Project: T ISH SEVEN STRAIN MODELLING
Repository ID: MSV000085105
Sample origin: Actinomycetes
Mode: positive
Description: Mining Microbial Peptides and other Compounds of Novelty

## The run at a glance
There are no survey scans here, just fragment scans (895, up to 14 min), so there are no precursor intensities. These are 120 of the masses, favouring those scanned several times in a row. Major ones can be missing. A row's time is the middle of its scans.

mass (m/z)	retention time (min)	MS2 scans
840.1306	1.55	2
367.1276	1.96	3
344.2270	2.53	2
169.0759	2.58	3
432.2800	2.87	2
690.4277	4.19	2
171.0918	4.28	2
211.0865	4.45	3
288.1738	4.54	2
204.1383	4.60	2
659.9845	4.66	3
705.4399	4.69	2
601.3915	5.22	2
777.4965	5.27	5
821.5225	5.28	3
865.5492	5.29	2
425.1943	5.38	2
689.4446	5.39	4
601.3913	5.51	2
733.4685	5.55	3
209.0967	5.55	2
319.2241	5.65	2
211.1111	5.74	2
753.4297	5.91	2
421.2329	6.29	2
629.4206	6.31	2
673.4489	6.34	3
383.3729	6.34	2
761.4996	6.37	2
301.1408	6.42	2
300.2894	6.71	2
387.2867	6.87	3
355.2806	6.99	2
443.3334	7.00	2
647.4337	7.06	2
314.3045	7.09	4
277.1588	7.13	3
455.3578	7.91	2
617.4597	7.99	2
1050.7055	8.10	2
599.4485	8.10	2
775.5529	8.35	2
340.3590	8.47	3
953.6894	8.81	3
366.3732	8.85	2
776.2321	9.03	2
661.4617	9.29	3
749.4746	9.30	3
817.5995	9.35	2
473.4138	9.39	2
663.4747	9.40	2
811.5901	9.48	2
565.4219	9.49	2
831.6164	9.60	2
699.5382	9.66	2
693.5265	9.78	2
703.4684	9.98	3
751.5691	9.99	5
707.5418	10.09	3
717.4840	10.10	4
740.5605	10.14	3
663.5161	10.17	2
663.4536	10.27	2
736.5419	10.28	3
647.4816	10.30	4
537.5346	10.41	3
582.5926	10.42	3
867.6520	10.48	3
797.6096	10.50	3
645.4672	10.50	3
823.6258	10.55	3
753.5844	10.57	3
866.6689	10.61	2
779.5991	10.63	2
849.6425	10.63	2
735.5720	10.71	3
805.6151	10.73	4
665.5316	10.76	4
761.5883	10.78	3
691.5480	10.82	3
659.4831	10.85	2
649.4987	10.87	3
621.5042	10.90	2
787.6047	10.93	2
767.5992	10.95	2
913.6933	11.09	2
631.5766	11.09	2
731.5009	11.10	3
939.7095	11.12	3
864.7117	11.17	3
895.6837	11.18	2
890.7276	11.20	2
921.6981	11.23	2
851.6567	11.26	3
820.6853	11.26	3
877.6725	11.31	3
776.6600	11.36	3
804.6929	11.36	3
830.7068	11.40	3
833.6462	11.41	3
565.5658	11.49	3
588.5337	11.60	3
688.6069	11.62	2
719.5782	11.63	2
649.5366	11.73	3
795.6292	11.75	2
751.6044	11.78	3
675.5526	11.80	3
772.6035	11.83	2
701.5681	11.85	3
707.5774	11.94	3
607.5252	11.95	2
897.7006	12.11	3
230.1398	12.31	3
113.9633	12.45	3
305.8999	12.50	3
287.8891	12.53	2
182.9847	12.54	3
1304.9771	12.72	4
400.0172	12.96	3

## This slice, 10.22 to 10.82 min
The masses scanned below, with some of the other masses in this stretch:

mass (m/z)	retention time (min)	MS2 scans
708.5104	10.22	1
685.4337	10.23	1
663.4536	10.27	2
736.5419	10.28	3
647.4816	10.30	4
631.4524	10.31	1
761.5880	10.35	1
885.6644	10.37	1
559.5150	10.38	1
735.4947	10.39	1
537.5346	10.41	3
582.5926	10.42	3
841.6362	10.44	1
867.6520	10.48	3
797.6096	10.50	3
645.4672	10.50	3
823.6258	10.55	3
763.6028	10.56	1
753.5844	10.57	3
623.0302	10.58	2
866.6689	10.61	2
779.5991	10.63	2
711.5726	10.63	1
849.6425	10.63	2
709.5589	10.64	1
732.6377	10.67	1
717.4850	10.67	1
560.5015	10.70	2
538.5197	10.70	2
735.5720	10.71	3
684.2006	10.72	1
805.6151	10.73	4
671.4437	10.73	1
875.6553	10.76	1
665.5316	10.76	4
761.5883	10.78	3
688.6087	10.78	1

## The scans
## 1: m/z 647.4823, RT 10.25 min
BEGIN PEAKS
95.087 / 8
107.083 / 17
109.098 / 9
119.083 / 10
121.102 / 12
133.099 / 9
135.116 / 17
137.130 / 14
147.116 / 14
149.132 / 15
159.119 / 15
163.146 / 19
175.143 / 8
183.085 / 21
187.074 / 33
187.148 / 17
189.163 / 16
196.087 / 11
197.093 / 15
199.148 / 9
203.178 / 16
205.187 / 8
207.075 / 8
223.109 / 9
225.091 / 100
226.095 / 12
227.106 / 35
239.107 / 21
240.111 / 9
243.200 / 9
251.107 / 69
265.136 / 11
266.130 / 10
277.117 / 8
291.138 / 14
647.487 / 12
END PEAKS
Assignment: Ion C46H63O2+, likely [M+H]+ of C46H62O2; structure open. A better scan would help confirm this.

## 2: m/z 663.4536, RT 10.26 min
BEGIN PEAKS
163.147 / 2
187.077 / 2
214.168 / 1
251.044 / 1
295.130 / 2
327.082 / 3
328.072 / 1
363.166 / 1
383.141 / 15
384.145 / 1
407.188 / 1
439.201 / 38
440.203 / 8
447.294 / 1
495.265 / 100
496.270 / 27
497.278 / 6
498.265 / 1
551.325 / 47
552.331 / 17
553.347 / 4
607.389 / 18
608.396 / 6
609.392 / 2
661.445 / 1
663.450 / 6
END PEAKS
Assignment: Level 2: Tris(2,4-di-tert-butylphenyl)phosphate | C42H63O4P | [M+H]+ | CC(C)(C)c1ccc(OP(=O)(Oc2ccc(C(C)(C)C)cc2C(C)(C)C)Oc2ccc(C(C)(C)C)cc2C(C)(C)C)c(C(C)(C)C)c1. Class: Organic acids and derivatives / Organic phosphoric acids and derivatives.

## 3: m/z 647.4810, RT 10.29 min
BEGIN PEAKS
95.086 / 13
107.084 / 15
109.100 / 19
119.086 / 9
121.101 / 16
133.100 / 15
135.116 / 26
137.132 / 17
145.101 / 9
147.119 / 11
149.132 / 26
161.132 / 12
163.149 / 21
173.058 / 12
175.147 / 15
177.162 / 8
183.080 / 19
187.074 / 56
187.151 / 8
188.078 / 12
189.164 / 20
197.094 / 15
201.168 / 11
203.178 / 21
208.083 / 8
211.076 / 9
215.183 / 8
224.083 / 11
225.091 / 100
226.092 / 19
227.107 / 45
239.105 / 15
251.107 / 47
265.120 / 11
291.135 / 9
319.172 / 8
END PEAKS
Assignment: Fragments: 251.107 C17H15O2+, 225.091 C15H13O2+, 187.074 C12H11O2+. Tentative composition C46H63O2+. Likely class: Prenol lipids.

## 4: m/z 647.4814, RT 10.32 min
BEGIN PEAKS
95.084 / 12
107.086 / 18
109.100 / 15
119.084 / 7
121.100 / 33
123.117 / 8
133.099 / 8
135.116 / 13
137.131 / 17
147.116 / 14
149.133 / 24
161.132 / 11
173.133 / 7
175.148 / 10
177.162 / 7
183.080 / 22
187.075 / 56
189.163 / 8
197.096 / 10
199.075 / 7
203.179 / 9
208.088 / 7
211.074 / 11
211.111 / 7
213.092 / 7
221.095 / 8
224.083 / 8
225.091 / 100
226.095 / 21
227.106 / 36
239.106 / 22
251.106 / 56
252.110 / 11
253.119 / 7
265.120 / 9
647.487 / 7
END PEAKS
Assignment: Tentative composition C46H63O2+. Likely class: Prenol lipids.

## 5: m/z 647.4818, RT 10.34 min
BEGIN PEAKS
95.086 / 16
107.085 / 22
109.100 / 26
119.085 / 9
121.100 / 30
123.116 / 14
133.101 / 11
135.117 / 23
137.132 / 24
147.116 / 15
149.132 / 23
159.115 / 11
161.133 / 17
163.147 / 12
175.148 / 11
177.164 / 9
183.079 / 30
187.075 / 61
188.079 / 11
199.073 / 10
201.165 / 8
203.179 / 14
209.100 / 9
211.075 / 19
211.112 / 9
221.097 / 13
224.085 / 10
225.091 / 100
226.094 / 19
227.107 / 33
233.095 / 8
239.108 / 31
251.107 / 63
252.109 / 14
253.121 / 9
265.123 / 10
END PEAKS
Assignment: Assigned ions: 251.107 C17H15O2+, 225.091 C15H13O2+, 187.075 C12H11O2+. Tentative composition C46H63O2+. Likely class: Prenol lipids.

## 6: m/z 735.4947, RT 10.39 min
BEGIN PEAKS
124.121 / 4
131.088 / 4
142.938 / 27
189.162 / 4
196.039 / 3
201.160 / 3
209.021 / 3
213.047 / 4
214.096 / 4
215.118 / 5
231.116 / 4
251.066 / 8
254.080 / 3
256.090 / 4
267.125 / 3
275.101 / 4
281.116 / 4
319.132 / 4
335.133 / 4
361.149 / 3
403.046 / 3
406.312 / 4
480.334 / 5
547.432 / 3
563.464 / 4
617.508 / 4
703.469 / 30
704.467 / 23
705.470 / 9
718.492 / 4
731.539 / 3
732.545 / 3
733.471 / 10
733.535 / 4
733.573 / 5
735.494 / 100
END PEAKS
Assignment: Losses from the precursor: CH4O to 703.469.

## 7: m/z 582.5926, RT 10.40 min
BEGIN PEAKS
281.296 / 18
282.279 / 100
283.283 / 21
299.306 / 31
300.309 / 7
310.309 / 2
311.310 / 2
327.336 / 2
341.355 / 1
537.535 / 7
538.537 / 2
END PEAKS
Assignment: Assigned product ions: 299.306 C18H39N2O+, 282.279 C18H36NO+. Likely N-[2-(hexadecanoylamino)ethyl]octadecanamide, CCCCCCCCCCCCCCCCCC(=O)NCCNC(=O)CCCCCCCCCCCCCCC or a close isomer (C36H72N2O2, [M+NH4]+).

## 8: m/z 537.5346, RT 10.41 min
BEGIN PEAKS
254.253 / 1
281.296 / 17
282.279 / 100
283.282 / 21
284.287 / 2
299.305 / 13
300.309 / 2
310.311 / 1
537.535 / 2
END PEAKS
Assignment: Fragments: 299.305 C18H39N2O+, 282.279 C18H36NO+, 281.296 C18H37N2+. Tentatively N-[2-(hexadecanoylamino)ethyl]hexadecanamide, CCCCCCCCCCCCCCCC(=O)NCCNC(=O)CCCCCCCCCCCCCCC or a related isomer (C34H68N2O2, [M+H]+). Likely class: Fatty Acyls.

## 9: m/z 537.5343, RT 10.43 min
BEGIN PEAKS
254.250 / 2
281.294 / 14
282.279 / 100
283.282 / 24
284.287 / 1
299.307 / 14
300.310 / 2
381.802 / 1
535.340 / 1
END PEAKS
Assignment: Peaks explained: 299.307 C18H39N2O+, 282.279 C18H36NO+, 281.294 C18H37N2+. Tentatively N-[2-(hexadecanoylamino)ethyl]hexadecanamide, CCCCCCCCCCCCCCCC(=O)NCCNC(=O)CCCCCCCCCCCCCCC or a related isomer (C34H68N2O2, [M+H]+). Likely class: Fatty Acyls.

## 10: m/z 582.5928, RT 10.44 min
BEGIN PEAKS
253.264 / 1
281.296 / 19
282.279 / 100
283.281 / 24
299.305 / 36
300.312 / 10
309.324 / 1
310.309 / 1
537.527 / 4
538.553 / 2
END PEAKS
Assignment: Peaks explained: 299.305 C18H39N2O+, 282.279 C18H36NO+, 281.296 C18H37N2+. Likely N-[2-(hexadecanoylamino)ethyl]octadecanamide, CCCCCCCCCCCCCCCCCC(=O)NCCNC(=O)CCCCCCCCCCCCCCC or a close isomer (C36H72N2O2, [M+NH4]+).

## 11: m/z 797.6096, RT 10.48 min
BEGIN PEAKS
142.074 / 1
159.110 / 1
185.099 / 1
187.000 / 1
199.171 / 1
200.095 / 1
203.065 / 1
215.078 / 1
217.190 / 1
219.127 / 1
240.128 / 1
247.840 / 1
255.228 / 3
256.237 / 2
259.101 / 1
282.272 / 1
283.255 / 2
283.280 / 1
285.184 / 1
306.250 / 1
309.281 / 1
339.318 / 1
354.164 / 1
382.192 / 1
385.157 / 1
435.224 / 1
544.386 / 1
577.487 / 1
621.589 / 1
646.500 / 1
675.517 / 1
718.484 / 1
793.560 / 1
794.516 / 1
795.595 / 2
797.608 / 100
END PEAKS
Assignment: Tentative composition C44H86NaO10+. This ion alone may not settle the call.

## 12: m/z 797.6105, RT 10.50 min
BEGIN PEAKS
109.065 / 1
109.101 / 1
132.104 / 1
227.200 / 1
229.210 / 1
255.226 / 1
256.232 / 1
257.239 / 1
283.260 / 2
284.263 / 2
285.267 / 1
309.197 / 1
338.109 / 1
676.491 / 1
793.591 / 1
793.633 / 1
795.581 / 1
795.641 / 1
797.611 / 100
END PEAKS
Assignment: Tentative composition C44H86NaO10+. This ion alone may not settle the call.

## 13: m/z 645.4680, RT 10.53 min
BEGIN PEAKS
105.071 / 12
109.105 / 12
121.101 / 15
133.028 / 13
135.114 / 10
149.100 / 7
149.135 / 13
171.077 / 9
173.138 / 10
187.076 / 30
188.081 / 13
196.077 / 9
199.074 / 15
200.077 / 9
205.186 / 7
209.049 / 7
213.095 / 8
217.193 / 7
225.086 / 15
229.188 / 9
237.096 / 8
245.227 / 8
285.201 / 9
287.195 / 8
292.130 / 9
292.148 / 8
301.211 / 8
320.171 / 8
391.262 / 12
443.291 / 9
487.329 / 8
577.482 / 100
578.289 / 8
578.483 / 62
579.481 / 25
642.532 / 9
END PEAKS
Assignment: Fragments: 285.201 C14H30NaO4+, 199.074 C13H11O2+, 187.076 C12H11O2+, 133.028 C8H5O2+, 121.101 C9H13+, 105.071 C8H9+. Tentative composition C37H66NaO7+.
Possible structures for C37H66O7 [M+Na]+ (probability): Bullatacin, CCCCCCCCCCC(O)C1CCC(C2CCC(C(O)CCCCCCCCCCC(O)CC3=CC(C)OC3=O)O2)O1 21%; Squamocin, CCCCCCC(O)CCCC(O)C1CCC(C2CCC(C(O)CCCCCCCCCCCCC3=CC(C)OC3=O)O2)O1 4%; something else 75%

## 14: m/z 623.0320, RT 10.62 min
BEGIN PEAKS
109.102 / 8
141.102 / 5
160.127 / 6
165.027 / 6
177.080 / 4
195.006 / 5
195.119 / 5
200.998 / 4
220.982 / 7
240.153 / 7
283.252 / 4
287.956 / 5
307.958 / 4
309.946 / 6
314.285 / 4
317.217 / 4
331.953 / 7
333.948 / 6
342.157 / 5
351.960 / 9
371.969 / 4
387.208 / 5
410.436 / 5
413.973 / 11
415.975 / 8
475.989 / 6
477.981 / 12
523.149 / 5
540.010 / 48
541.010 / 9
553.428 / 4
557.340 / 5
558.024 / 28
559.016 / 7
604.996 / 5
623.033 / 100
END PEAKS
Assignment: Losses from the precursor: CH2O2 + H2O to 559.016. Small ions: 109.102 C8H13+.

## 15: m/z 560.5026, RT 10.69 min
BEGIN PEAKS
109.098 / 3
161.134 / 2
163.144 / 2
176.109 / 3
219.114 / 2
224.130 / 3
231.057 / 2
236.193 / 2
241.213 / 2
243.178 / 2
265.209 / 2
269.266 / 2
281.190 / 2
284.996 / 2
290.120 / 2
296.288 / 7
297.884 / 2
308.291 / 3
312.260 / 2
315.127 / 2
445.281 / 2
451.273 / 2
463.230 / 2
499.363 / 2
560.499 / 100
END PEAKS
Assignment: The ion is C34H67NNaO3+. This ion alone may not settle the call.

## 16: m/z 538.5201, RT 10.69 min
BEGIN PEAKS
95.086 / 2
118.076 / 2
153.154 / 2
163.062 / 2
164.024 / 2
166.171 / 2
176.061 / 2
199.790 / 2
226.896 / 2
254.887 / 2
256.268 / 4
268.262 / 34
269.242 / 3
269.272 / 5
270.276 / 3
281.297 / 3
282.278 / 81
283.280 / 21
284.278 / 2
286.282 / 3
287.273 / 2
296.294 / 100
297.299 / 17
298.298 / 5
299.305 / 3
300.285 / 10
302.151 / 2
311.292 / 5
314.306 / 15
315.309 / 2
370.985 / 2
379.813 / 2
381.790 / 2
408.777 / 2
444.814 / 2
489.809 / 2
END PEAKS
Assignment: Ion C34H68NO3+, likely [M+H]+ of C34H67NO3; structure open. Likely class: Fatty Acyls.

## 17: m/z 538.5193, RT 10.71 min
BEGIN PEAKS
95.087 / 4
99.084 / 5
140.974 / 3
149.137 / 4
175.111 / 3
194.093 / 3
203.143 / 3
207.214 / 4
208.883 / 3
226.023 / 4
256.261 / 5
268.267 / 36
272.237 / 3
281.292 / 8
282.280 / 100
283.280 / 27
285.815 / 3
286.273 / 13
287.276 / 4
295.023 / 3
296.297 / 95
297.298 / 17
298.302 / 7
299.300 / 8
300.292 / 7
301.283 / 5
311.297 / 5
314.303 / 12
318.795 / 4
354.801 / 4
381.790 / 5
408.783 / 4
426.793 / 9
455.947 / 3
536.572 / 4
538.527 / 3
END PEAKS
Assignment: Assigned ions: 296.297 C19H38NO+, 286.273 C17H36NO2+, 282.280 C18H36NO+. Tentative composition C34H68NO3+.

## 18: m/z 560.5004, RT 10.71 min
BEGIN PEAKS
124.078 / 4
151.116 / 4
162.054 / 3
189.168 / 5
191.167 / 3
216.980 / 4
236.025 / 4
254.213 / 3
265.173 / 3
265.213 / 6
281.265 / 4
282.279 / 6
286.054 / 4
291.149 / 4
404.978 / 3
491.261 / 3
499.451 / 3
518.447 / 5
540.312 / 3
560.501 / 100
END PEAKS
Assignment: Appears at about the same time as scan 16, and the two masses fit one molecule, C34H67NO3, as [M+H]+ there and [M+Na]+ here. That would make the ion C34H67NNaO3+.

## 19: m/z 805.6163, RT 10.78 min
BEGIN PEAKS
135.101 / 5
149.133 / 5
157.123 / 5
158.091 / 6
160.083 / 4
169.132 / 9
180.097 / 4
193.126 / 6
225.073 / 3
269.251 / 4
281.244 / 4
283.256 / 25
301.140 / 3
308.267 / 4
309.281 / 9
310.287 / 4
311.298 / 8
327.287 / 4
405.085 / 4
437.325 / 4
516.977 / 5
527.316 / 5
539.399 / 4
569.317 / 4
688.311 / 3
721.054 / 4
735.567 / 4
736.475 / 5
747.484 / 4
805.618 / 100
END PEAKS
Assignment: Small ions: 157.123 C9H17O2+, 149.133 C11H17+, 135.101 C6H15O3+.

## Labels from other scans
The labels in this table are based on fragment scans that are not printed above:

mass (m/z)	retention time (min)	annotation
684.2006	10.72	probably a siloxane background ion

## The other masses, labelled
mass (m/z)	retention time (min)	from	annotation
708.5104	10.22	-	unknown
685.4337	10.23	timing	probably [M+Na]+ of the molecule that gives 663.4536 (putatively Tris(2,4-di-tert-butylphenyl)phosphate), usually a lab contaminant
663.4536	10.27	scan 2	putatively Tris(2,4-di-tert-butylphenyl)phosphate, C42H63O4P [M+H]+, usually a lab contaminant
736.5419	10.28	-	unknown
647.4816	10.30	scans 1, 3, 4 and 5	probably C46H62O2 [M+H]+
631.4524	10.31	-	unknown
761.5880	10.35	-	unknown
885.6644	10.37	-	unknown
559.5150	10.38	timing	probably [M+Na]+ of the molecule that gives 537.5346 (tentatively N-[2-(hexadecanoylamino)ethyl]hexadecanamide or an isomer), usually a lab contaminant
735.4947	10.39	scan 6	unknown
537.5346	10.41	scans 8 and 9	tentatively N-[2-(hexadecanoylamino)ethyl]hexadecanamide or an isomer, C34H68N2O2 [M+H]+, usually a lab contaminant
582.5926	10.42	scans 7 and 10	likely N-[2-(hexadecanoylamino)ethyl]octadecanamide or an isomer, C36H72N2O2 [M+NH4]+, usually a lab contaminant
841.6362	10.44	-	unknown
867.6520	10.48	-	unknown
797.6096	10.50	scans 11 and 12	tentatively C44H86NaO10+
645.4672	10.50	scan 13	tentatively C37H66NaO7+
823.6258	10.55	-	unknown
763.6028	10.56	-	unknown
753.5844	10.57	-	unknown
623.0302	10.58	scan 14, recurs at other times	unknown (perhaps background, or a peak's tail)
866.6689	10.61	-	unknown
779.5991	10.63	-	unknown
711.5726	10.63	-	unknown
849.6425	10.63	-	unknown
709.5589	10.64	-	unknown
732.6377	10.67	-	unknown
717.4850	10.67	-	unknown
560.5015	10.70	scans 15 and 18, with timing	probably [M+Na]+ of the molecule that gives 538.5197 (C34H67NO3)
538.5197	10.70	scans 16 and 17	probably C34H67NO3 [M+H]+
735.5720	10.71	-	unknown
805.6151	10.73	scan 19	unknown
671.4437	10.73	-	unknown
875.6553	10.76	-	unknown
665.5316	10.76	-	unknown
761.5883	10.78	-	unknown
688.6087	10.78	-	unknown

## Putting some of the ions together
- At 10.27 min, 2 masses probably come from one molecule, putatively Tris(2,4-di-tert-butylphenyl)phosphate (C42H63O4P), usually a lab contaminant: 663.4536 [M+H]+ and 685.4337 [M+Na]+.
- At 10.41 min, 2 masses probably come from one molecule, tentatively N-[2-(hexadecanoylamino)ethyl]hexadecanamide or an isomer (C34H68N2O2), usually a lab contaminant: 537.5346 [M+H]+ and 559.5150 [M+Na]+.
- At 10.70 min, 2 masses probably come from one molecule, C34H67NO3: 538.5197 [M+H]+ and 560.5015 [M+Na]+.